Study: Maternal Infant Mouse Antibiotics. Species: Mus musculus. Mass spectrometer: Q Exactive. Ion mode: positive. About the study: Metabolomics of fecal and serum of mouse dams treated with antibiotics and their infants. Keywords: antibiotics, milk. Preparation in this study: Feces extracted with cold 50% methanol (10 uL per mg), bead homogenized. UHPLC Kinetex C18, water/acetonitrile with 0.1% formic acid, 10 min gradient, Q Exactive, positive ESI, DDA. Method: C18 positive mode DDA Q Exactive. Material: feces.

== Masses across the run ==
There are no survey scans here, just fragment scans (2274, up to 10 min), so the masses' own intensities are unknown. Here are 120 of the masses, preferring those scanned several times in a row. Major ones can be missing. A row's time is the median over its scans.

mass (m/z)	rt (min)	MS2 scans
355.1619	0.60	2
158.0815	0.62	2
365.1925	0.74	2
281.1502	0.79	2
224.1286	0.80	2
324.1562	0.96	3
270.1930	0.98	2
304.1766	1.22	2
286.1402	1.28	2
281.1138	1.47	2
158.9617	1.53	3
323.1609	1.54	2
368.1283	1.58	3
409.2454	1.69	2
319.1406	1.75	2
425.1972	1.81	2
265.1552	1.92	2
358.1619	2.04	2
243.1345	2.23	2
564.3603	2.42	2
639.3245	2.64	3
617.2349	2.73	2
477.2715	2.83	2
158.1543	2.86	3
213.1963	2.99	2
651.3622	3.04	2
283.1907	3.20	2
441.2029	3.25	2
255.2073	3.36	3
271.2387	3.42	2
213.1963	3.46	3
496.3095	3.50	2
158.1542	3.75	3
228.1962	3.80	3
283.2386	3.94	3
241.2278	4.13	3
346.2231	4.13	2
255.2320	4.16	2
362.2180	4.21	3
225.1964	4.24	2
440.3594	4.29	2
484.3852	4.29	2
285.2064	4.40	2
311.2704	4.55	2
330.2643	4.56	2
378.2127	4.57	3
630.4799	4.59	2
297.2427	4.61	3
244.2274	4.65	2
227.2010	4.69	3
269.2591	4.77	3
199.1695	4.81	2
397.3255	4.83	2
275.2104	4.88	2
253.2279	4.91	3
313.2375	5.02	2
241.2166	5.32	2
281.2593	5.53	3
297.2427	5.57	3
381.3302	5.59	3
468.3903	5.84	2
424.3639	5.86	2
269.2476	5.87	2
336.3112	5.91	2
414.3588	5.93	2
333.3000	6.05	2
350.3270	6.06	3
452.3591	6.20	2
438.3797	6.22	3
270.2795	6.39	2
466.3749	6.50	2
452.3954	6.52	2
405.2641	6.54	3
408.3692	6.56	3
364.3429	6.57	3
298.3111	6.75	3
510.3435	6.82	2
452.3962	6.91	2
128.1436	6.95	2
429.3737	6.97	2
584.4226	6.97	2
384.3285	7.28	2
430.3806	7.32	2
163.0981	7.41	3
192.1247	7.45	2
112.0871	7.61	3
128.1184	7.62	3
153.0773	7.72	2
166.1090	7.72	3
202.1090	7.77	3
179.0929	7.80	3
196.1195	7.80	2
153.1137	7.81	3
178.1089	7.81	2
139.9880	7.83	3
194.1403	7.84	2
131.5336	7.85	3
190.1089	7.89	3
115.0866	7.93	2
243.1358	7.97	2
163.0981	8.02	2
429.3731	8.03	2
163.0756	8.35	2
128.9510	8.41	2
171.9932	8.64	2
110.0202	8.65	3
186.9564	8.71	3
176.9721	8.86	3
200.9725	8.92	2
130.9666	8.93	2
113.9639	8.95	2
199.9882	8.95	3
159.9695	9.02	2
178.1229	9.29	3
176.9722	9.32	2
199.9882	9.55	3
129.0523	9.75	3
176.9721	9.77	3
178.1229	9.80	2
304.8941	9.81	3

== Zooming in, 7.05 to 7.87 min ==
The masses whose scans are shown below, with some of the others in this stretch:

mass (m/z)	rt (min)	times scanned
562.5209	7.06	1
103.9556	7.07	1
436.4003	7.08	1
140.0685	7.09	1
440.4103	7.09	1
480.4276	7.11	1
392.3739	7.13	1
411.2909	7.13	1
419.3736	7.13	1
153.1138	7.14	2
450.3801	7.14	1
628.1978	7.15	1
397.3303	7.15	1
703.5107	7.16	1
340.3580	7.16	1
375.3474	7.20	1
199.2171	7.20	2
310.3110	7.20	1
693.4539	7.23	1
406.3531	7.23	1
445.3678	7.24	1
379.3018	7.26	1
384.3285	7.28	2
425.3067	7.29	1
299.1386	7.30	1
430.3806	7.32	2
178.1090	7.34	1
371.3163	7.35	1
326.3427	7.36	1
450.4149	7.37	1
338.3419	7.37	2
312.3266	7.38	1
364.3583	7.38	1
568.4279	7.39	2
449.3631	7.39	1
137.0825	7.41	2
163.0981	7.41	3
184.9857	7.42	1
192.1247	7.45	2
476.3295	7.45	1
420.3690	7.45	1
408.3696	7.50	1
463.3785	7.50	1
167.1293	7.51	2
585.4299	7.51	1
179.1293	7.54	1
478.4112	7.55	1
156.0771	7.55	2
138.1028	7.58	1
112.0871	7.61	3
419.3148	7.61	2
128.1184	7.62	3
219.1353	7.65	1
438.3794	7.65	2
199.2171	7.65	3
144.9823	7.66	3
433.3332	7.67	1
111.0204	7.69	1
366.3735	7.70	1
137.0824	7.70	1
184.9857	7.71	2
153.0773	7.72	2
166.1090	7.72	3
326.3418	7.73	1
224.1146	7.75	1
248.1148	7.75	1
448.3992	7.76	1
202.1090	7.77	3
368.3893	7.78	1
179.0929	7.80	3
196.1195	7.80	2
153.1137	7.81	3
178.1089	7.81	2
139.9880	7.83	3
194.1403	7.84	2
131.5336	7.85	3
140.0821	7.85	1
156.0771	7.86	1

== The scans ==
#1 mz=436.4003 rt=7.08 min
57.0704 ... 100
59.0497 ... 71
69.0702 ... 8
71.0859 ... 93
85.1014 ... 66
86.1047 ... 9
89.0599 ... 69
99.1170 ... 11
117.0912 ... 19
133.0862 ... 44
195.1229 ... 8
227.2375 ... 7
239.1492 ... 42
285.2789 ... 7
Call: Tentatively CCCCCCCCCCCCOCC(C)OCC(C)OCC(C)OCC(C)O or a related isomer (C24H50O5, [M+NH4]+). Likely class: Organooxygen compounds.
Peak formulas, by exact mass:
- 57.0704 = C4H9+
- 59.0497 = C3H7O+
- 69.0702 = C5H9+
- 71.0859 = C5H11+
- 85.1014 = C6H13+
- 99.1170 = C7H15+
- 117.0912 = C6H13O2+
- 195.1229 = C8H19O5+
- 227.2375 = C15H31O+

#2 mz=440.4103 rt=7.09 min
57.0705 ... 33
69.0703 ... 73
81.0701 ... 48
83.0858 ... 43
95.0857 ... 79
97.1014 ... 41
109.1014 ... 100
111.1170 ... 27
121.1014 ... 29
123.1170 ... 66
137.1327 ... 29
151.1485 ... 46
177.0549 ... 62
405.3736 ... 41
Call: Ion formula C27H54NO3+; adduct and structure open.
Peak formulas, by exact mass:
- 57.0705 = C4H9+
- 69.0703 = C5H9+
- 81.0701 = C6H9+
- 83.0858 = C6H11+
- 95.0857 = C7H11+
- 97.1014 = C7H13+
- 109.1014 = C8H13+
- 111.1170 = C8H15+
- 121.1014 = C9H13+
- 123.1170 = C9H15+
- 137.1327 = C10H17+
- 151.1485 = C11H19+
- 405.3736 = C27H49O2+ (H2O + NH3 lost)

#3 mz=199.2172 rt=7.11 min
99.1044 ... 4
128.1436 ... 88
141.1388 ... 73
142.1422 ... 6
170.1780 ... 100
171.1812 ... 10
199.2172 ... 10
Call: Formula C12H26N2 ([M+H]+), rings plus double bonds: 1. No structure assigned.
Peak formulas, by exact mass:
- 128.1436 = C8H18N+ (C4H9N lost)
- 141.1388 = C8H17N2+ (C4H10 lost)
- 199.2172 = C12H27N2+ precursor

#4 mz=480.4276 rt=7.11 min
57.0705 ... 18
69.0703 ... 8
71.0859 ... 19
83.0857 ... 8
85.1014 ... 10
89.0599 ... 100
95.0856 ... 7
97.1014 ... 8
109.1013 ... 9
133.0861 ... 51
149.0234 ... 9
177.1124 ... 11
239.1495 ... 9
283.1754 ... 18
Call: Ion C26H58NO6+, likely [M+NH4]+ of C26H54O6; structure open.
Chance of each structure for C26H54O6 [M+NH4]+:
- 43% 2-[2-[2-[2-(2-hexadecoxyethoxy)ethoxy]ethoxy]ethoxy]ethanol, CCCCCCCCCCCCCCCCOCCOCCOCCOCCOCCO
- 57% none of these
Peak formulas, by exact mass:
- 57.0705 = C4H9+
- 69.0703 = C5H9+
- 71.0859 = C5H11+
- 83.0857 = C6H11+
- 85.1014 = C6H13+
- 95.0856 = C7H11+
- 97.1014 = C7H13+
- 109.1013 = C8H13+
- 239.1495 = C10H23O6+

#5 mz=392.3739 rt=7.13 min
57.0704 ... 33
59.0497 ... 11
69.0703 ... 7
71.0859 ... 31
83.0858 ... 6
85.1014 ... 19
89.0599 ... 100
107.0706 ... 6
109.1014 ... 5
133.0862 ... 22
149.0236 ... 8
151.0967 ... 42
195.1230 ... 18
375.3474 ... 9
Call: Tentatively 2-[2-(2-hexadecoxyethoxy)ethoxy]ethanol, CCCCCCCCCCCCCCCCOCCOCCOCCO or a related isomer (C22H46O4, [M+NH4]+). Likely class: Organooxygen compounds.
Peak formulas, by exact mass:
- 57.0704 = C4H9+
- 59.0497 = C3H7O+
- 69.0703 = C5H9+
- 71.0859 = C5H11+
- 83.0858 = C6H11+
- 85.1014 = C6H13+
- 107.0706 = C4H11O3+
- 109.1014 = C8H13+
- 151.0967 = C6H15O4+
- 375.3474 = C22H47O4+ (NH3 lost)

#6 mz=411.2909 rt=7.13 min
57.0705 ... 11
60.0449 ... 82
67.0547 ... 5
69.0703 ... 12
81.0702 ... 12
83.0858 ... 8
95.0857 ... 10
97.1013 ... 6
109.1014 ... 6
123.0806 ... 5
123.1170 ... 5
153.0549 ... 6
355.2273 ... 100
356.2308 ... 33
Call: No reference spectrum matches. No formula scored well. Neutral losses: C4H8 to 355.2273. Fragments with one fitting formula: 153.0549 C8H9O3+, 123.1170 C9H15+, 123.0806 C8H11O+, 109.1014 C8H13+, 97.1013 C7H13+, 95.0857 C7H11+, 83.0858 C6H11+, 81.0702 C6H9+, 69.0703 C5H9+, 67.0547 C5H7+, 60.0449 C2H6NO+, 57.0705 C4H9+.

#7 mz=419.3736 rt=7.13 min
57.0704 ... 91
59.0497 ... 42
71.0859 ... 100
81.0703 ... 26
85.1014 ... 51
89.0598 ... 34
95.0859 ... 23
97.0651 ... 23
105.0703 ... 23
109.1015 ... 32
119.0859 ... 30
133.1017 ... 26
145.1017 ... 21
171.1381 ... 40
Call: Appears at about the same time as scan 1, and the two masses fit one molecule, C24H50O5, as [M+NH4]+ there and [M+H]+ here. Going by this scan only: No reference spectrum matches. Candidate ion formulas, none certain: C24H51O5+, score 0.84. The first would be C24H50O5 as [M+H]+. If C24H51O5+: peaks explained: 171.1381 C10H19O2+, 145.1017 C11H13+, 133.1017 C10H13+, 119.0859 C9H11+, 109.1015 C8H13+, 105.0703 C8H9+, 97.0651 C6H9O+, 95.0859 C7H11+, 85.1014 C6H13+, 81.0703 C6H9+, 71.0859 C5H11+, 59.0497 C3H7O+, 57.0704 C4H9+.

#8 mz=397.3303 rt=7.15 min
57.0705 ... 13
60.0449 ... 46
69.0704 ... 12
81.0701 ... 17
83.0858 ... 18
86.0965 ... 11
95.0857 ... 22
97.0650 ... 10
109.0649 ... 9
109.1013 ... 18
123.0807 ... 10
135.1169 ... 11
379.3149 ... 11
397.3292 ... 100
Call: Comes out with scan 5, and the two masses fit one molecule, C22H46O4, as [M+NH4]+ there and [M+Na]+ here. From this scan alone: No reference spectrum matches. No formula scored well. Fragments with one fitting formula: 135.1169 C10H15+, 123.0807 C8H11O+, 109.1013 C8H13+, 109.0649 C7H9O+, 97.0650 C6H9O+, 95.0857 C7H11+, 86.0965 C5H12N+, 83.0858 C6H11+, 81.0701 C6H9+, 69.0704 C5H9+, 60.0449 C2H6NO+, 57.0705 C4H9+.

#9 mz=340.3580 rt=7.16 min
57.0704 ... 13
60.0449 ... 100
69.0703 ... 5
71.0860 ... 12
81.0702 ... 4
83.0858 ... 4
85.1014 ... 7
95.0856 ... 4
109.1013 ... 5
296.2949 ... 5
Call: Ion C22H46NO+, likely [M+H]+ of C22H45NO; structure open.
Chance of each structure for C22H45NO [M+H]+:
- 47% N-icosylacetamide, CCCCCCCCCCCCCCCCCCCCNC(C)=O
- 53% none of these
Peak formulas, by exact mass:
- 57.0704 = C4H9+
- 60.0449 = C2H6NO+
- 69.0703 = C5H9+
- 71.0860 = C5H11+
- 81.0702 = C6H9+
- 83.0858 = C6H11+
- 85.1014 = C6H13+
- 95.0856 = C7H11+
- 109.1013 = C8H13+
- 296.2949 = C19H38NO+ (C3H8 lost)

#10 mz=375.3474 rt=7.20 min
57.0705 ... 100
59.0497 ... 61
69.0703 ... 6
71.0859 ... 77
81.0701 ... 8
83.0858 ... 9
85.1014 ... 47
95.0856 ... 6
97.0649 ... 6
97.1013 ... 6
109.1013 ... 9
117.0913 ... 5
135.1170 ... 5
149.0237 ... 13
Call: Comes out with scan 5, and together they fit one molecule, C22H46O4, as [M+NH4]+ there and [M+H]+ here. The ion is then C22H47O4+.
Chance of each structure for C22H46O4 [M+H]+:
- 9% 2-[2-[2-(11-methyldodecoxy)propoxy]propoxy]propan-1-ol, CC(C)CCCCCCCCCCOC(C)COC(C)COC(C)CO
- 7% CCCCCCCCCCCCCOCC(C)OCC(C)OCC(C)O (in silico)
- 84% none of these
Peak formulas, by exact mass:
- 57.0705 = C4H9+
- 59.0497 = C3H7O+
- 69.0703 = C5H9+
- 71.0859 = C5H11+
- 81.0701 = C6H9+
- 83.0858 = C6H11+
- 85.1014 = C6H13+
- 95.0856 = C7H11+
- 97.0649 = C6H9O+
- 97.1013 = C7H13+
- 109.1013 = C8H13+
- 117.0913 = C6H13O2+
- 135.1170 = C10H15+

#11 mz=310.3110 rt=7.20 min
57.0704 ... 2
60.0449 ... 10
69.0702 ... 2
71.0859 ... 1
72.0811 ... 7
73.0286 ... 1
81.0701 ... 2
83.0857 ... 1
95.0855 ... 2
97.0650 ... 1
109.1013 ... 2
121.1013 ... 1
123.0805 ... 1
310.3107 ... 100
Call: Ion formula C20H40NO+; adduct and structure open.
Peak formulas, by exact mass:
- 57.0704 = C4H9+
- 60.0449 = C2H6NO+
- 69.0702 = C5H9+
- 71.0859 = C5H11+
- 72.0811 = C4H10N+
- 81.0701 = C6H9+
- 83.0857 = C6H11+
- 95.0855 = C7H11+
- 97.0650 = C6H9O+
- 109.1013 = C8H13+
- 121.1013 = C9H13+
- 123.0805 = C8H11O+
- 310.3107 = C20H40NO+ precursor

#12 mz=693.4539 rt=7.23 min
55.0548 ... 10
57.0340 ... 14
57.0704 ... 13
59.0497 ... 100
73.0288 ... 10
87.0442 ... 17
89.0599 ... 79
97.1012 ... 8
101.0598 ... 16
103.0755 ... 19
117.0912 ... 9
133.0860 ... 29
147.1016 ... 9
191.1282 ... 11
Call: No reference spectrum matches. Candidate ion formulas, none certain: C34H65N2O12+, score 0.16. Fragments with one fitting formula: 147.1016 C7H15O3+, 133.0860 C6H13O3+, 117.0912 C6H13O2+, 103.0755 C5H11O2+, 101.0598 C5H9O2+, 97.1012 C7H13+, 89.0599 C4H9O2+, 87.0442 C4H7O2+, 73.0288 C3H5O2+, 59.0497 C3H7O+, 57.0704 C4H9+, 57.0340 C3H5O+, 55.0548 C4H7+.

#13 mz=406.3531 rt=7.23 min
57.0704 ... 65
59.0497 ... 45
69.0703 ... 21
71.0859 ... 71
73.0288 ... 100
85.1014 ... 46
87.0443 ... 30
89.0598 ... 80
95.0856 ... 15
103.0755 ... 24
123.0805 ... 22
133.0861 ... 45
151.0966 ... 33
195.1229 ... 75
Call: Ion formula C22H48NO5+; adduct and structure open. This ion alone may not settle the call.
Peak formulas, by exact mass:
- 57.0704 = C4H9+
- 59.0497 = C3H7O+
- 69.0703 = C5H9+
- 71.0859 = C5H11+
- 73.0288 = C3H5O2+
- 85.1014 = C6H13+
- 87.0443 = C4H7O2+
- 95.0856 = C7H11+
- 103.0755 = C5H11O2+
- 123.0805 = C8H11O+
- 151.0966 = C6H15O4+
- 195.1229 = C8H19O5+

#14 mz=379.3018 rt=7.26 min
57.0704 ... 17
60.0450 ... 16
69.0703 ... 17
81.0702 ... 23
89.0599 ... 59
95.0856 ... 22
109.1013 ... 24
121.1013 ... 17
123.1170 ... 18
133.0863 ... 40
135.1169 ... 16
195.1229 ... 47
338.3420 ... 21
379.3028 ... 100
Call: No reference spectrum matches. No formula scored well. Fragments with one fitting formula: 135.1169 C10H15+, 133.0863 C6H13O3+, 123.1170 C9H15+, 121.1013 C9H13+, 109.1013 C8H13+, 95.0856 C7H11+, 89.0599 C4H9O2+, 81.0702 C6H9+, 69.0703 C5H9+, 60.0450 C2H6NO+, 57.0704 C4H9+.

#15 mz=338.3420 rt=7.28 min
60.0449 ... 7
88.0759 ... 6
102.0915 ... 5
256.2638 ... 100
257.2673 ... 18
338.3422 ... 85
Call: Ion formula C22H44NO+; adduct and structure open. Likely class: Fatty Acyls.
Peak formulas, by exact mass:
- 60.0449 = C2H6NO+
- 88.0759 = C4H10NO+
- 102.0915 = C5H12NO+
- 256.2638 = C16H34NO+ (C6H10 lost)
- 338.3422 = C22H44NO+ precursor

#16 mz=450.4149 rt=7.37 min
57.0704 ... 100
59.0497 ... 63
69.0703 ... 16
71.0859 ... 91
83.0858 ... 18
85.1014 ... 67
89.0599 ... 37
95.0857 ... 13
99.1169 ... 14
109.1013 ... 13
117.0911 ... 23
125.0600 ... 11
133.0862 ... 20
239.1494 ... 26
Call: Ion C25H56NO5+, likely [M+NH4]+ of C25H52O5; structure open.
Chance of each structure for C25H52O5 [M+NH4]+:
- 19% CCCCCCCCCCCCCOCC(C)OCC(C)OCC(C)OCC(C)O (in silico)
- 81% none of these
Peak formulas, by exact mass:
- 57.0704 = C4H9+
- 59.0497 = C3H7O+
- 69.0703 = C5H9+
- 71.0859 = C5H11+
- 83.0858 = C6H11+
- 85.1014 = C6H13+
- 95.0857 = C7H11+
- 99.1169 = C7H15+
- 109.1013 = C8H13+
- 117.0911 = C6H13O2+
- 125.0600 = C7H9O2+

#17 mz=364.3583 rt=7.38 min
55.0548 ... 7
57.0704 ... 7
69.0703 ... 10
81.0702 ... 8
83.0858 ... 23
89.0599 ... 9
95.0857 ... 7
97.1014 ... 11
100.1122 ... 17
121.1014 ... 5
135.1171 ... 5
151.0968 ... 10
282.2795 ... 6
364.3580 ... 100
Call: Ion C24H46NO+, likely [M+H]+ of C24H45NO; structure open.
Peak formulas, by exact mass:
- 55.0548 = C4H7+
- 57.0704 = C4H9+
- 69.0703 = C5H9+
- 81.0702 = C6H9+
- 83.0858 = C6H11+
- 95.0857 = C7H11+
- 97.1014 = C7H13+
- 100.1122 = C6H14N+
- 121.1014 = C9H13+
- 135.1171 = C10H15+
- 282.2795 = C18H36NO+ (C6H10 lost)
- 364.3580 = C24H46NO+ precursor

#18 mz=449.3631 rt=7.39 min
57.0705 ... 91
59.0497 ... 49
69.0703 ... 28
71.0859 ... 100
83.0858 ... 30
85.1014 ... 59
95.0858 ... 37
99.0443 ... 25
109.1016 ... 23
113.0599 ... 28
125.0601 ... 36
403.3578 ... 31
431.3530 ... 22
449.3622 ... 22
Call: Tentative composition C28H49O4+.
Peak formulas, by exact mass:
- 57.0705 = C4H9+
- 59.0497 = C3H7O+
- 69.0703 = C5H9+
- 71.0859 = C5H11+
- 83.0858 = C6H11+
- 85.1014 = C6H13+
- 95.0858 = C7H11+
- 99.0443 = C5H7O2+
- 109.1016 = C8H13+
- 113.0599 = C6H9O2+
- 125.0601 = C7H9O2+
- 403.3578 = C27H47O2+ (CH2O2 lost)
- 431.3530 = C28H47O3+ (H2O lost)
- 449.3622 = C28H49O4+ precursor

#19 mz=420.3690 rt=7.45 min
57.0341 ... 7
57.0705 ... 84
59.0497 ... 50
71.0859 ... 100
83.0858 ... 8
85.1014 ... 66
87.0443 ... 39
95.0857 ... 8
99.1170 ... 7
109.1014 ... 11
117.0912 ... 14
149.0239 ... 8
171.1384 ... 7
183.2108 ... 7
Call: Ion C23H50NO5+, likely [M+NH4]+ of C23H46O5; structure open.
Peak formulas, by exact mass:
- 57.0341 = C3H5O+
- 57.0705 = C4H9+
- 59.0497 = C3H7O+
- 71.0859 = C5H11+
- 83.0858 = C6H11+
- 85.1014 = C6H13+
- 87.0443 = C4H7O2+
- 95.0857 = C7H11+
- 99.1170 = C7H15+
- 109.1014 = C8H13+
- 117.0912 = C6H13O2+
- 171.1384 = C10H19O2+
- 183.2108 = C13H27+

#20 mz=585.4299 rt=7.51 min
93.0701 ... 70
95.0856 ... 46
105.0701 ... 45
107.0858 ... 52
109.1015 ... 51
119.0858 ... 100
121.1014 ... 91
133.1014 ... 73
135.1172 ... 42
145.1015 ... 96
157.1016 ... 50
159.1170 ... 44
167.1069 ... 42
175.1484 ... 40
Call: Formula C40H56O3, ion [M+H]+. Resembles Antheraxanthin (CC(C=CC=C(C)C=CC1=C(C)CC(O)CC1(C)C)=CC=CC=C(C)C=CC=C(C)C=CC12OC1(C)CC(O)CC2(C)C) but not peak for peak; possibly an isomer.
Peak formulas, by exact mass:
- 93.0701 = C7H9+
- 95.0856 = C7H11+
- 105.0701 = C8H9+
- 107.0858 = C8H11+
- 109.1015 = C8H13+
- 119.0858 = C9H11+
- 121.1014 = C9H13+
- 133.1014 = C10H13+
- 135.1172 = C10H15+
- 145.1015 = C11H13+
- 157.1016 = C12H13+
- 159.1170 = C12H15+
- 175.1484 = C13H19+

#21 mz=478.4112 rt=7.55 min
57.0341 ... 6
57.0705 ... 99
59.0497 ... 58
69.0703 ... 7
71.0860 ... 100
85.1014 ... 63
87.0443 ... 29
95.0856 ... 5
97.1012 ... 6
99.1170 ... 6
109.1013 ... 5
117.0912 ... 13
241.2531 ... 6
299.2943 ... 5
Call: Ion C26H56NO6+, likely [M+NH4]+ of C26H52O6; structure open.
Peak formulas, by exact mass:
- 57.0341 = C3H5O+
- 57.0705 = C4H9+
- 59.0497 = C3H7O+
- 69.0703 = C5H9+
- 71.0860 = C5H11+
- 85.1014 = C6H13+
- 87.0443 = C4H7O2+
- 95.0856 = C7H11+
- 97.1012 = C7H13+
- 99.1170 = C7H15+
- 109.1013 = C8H13+
- 117.0912 = C6H13O2+
- 241.2531 = C16H33O+
- 299.2943 = C19H39O2+

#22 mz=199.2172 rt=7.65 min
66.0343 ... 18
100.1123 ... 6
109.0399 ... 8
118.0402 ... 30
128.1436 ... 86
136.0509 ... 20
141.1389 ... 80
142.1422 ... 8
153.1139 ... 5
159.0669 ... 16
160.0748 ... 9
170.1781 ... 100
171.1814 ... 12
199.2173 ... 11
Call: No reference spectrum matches. Candidate ion formulas, none certain: C12H27N2+, score 0.52. The first would be C12H26N2 as [M+H]+. If C12H27N2+: peaks explained: 141.1389 C8H17N2+, 128.1436 C8H18N+, 100.1123 C6H14N+.

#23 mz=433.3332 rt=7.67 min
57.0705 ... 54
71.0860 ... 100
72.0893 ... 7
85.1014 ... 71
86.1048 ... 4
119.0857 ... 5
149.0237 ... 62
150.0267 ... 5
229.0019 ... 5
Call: Ion C27H45O4+, likely [M+H]+ of C27H44O4; structure open. Likely class: Benzene and substituted derivatives.
Chance of each structure for C27H44O4 [M+H]+:
- 14% CC(C)CCCCCCCOC(=O)c1ccccc1C(=O)OCCCCCCC(C)C
- 9% 2-O-decyl 1-O-nonyl benzene-1,2-dicarboxylate, CCCCCCCCCCOC(=O)c1ccccc1C(=O)OCCCCCCCCC
- 77% none of these
Peak formulas, by exact mass:
- 57.0705 = C4H9+
- 71.0860 = C5H11+
- 85.1014 = C6H13+
- 119.0857 = C9H11+
- 149.0237 = C8H5O3+

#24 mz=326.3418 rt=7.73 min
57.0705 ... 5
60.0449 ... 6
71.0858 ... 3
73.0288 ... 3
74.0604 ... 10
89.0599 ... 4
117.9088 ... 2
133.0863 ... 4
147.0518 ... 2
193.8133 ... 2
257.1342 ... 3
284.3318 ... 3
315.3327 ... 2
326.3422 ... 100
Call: Tentative composition C21H44NO+. The call may need more than this one scan.

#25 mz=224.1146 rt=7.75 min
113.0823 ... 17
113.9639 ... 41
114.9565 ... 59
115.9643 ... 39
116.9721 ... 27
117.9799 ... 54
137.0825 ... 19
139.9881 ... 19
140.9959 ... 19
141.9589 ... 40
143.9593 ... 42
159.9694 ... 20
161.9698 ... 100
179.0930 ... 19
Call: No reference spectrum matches. No formula scored well. Neutral losses: CH3NO to 179.0930. Fragments with one fitting formula: 137.0825 C6H9N4+, 113.0823 C4H9N4+.

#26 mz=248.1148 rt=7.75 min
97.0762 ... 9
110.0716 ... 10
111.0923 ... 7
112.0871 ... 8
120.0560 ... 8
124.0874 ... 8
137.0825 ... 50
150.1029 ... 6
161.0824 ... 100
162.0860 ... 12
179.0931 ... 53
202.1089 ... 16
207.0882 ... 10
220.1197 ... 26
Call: Tentative composition C11H14N5O2+.
Peak formulas, by exact mass:
- 97.0762 = C5H9N2+
- 110.0716 = C5H8N3+
- 111.0923 = C6H11N2+
- 112.0871 = C5H10N3+
- 120.0560 = C6H6N3+
- 124.0874 = C6H10N3+
- 137.0825 = C6H9N4+
- 150.1029 = C8H12N3+ (C3H2N2O2 lost)
- 161.0824 = C8H9N4+ (C3H5NO2 lost)
- 179.0931 = C8H11N4O+ (C3H3NO lost)
- 202.1089 = C10H12N5+ (CH2O2 lost)
- 207.0882 = C9H11N4O2+ (C2H3N lost)
- 220.1197 = C10H14N5O+ (CO lost)

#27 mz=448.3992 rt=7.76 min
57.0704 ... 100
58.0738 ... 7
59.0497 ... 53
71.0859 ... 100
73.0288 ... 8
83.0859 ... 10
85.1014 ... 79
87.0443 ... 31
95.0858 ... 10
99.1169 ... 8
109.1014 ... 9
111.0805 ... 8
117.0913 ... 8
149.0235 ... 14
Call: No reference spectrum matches. Candidate ion formulas, none certain: C25H54NO5+, score 0.40. Fragments with one fitting formula: 117.0913 C6H13O2+, 111.0805 C7H11O+, 109.1014 C8H13+, 99.1169 C7H15+, 95.0858 C7H11+, 87.0443 C4H7O2+, 85.1014 C6H13+, 83.0859 C6H11+, 73.0288 C3H5O2+, 71.0859 C5H11+, 59.0497 C3H7O+, 57.0704 C4H9+.

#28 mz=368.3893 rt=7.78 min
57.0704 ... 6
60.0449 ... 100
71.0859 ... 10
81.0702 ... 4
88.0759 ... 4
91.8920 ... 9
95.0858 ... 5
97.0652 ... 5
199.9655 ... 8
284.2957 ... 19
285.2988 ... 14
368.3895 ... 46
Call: Tentative composition C24H50NO+.
Peak formulas, by exact mass:
- 57.0704 = C4H9+
- 60.0449 = C2H6NO+
- 71.0859 = C5H11+
- 81.0702 = C6H9+
- 88.0759 = C4H10NO+
- 95.0858 = C7H11+
- 97.0652 = C6H9O+
- 284.2957 = C18H38NO+ (C6H12 lost)
- 368.3895 = C24H50NO+ precursor

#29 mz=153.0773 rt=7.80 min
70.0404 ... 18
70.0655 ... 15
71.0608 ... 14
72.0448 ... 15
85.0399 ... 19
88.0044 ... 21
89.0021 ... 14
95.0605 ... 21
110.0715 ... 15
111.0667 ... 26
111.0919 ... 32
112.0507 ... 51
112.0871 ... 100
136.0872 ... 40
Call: Tentative composition C6H9N4O+.

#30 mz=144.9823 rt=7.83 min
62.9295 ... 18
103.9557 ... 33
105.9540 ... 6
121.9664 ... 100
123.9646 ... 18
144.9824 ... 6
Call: Likely inorganic or metal-containing ion.

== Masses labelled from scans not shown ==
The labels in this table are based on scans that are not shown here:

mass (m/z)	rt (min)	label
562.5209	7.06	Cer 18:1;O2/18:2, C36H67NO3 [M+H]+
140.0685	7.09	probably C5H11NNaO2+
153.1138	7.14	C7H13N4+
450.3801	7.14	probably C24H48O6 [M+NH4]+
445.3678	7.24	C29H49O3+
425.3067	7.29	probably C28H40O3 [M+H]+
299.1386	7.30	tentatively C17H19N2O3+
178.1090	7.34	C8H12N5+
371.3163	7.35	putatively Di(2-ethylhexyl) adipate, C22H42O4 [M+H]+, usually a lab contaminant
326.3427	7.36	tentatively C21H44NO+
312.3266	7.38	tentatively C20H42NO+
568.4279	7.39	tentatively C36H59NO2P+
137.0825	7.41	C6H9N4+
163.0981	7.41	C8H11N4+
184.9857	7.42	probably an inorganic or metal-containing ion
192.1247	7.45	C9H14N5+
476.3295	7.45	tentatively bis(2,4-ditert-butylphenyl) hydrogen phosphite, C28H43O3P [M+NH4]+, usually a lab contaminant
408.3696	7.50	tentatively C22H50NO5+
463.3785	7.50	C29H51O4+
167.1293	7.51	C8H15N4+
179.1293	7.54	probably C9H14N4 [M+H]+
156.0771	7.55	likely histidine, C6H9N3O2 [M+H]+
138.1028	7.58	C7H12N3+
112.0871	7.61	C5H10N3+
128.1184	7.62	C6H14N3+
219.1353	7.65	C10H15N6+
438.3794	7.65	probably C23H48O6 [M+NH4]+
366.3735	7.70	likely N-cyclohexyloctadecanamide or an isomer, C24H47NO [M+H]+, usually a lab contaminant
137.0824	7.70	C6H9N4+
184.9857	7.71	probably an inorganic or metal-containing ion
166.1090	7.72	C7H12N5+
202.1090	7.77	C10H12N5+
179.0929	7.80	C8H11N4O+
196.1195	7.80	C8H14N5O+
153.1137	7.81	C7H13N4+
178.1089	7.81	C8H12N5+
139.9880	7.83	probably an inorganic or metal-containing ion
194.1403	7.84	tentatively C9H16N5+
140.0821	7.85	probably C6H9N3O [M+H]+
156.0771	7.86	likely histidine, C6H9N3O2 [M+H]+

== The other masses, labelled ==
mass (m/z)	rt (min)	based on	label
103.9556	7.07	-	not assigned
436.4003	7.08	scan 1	tentatively CCCCCCCCCCCCOCC(C)OCC(C)OCC(C)OCC(C)O or an isomer, C24H50O5 [M+NH4]+, usually a lab contaminant
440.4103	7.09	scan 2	C27H54NO3+
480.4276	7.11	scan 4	probably C26H54O6 [M+NH4]+
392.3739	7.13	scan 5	tentatively 2-[2-(2-hexadecoxyethoxy)ethoxy]ethanol or an isomer, C22H46O4 [M+NH4]+, usually a lab contaminant
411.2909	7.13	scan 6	not assigned
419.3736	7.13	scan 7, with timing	probably [M+H]+ of the molecule that gives 436.4003 (tentatively CCCCCCCCCCCCOCC(C)OCC(C)OCC(C)OCC(C)O or an isomer), usually a lab contaminant
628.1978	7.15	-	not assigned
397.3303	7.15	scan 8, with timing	probably [M+Na]+ of the molecule that gives 392.3739 (tentatively 2-[2-(2-hexadecoxyethoxy)ethoxy]ethanol or an isomer), usually a lab contaminant
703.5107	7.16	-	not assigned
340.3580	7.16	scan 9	probably C22H45NO [M+H]+
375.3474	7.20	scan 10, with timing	probably [M+H]+ of the molecule that gives 392.3739 (tentatively 2-[2-(2-hexadecoxyethoxy)ethoxy]ethanol or an isomer), usually a lab contaminant
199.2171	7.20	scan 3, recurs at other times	probably C12H26N2 [M+H]+ (perhaps background, or a peak's tail)
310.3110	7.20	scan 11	C20H40NO+
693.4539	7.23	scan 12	not assigned
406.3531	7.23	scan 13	probably C22H48NO5+
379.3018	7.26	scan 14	not assigned
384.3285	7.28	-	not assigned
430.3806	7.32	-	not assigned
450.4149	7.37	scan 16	probably C25H52O5 [M+NH4]+
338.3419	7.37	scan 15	C22H44NO+
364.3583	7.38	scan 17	probably C24H45NO [M+H]+
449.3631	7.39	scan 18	tentatively C28H49O4+
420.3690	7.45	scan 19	probably C23H46O5 [M+NH4]+
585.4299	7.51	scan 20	tentatively Antheraxanthin or an isomer, C40H56O3 [M+H]+
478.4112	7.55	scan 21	probably C26H52O6 [M+NH4]+
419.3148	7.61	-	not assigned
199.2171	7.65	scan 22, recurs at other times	not assigned (perhaps background, or a peak's tail)
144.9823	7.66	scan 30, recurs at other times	probably an inorganic or metal-containing ion (perhaps background, or a peak's tail)
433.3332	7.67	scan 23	probably C27H44O4 [M+H]+
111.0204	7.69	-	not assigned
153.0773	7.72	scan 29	tentatively C6H9N4O+
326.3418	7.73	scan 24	tentatively C21H44NO+
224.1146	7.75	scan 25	not assigned
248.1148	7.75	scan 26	tentatively C11H14N5O2+
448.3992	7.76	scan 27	not assigned
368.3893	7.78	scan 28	tentatively C24H50NO+
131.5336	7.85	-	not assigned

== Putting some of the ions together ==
- At 7.08 min, 2 masses probably come from one molecule, tentatively CCCCCCCCCCCCOCC(C)OCC(C)OCC(C)OCC(C)O or an isomer (C24H50O5), usually a lab contaminant: 436.4003 [M+NH4]+ and 419.3736 [M+H]+.
- At 7.13 min, 3 masses probably come from one molecule, tentatively 2-[2-(2-hexadecoxyethoxy)ethoxy]ethanol or an isomer (C22H46O4), usually a lab contaminant: 392.3739 [M+NH4]+, 375.3474 [M+H]+ and 397.3303 [M+Na]+.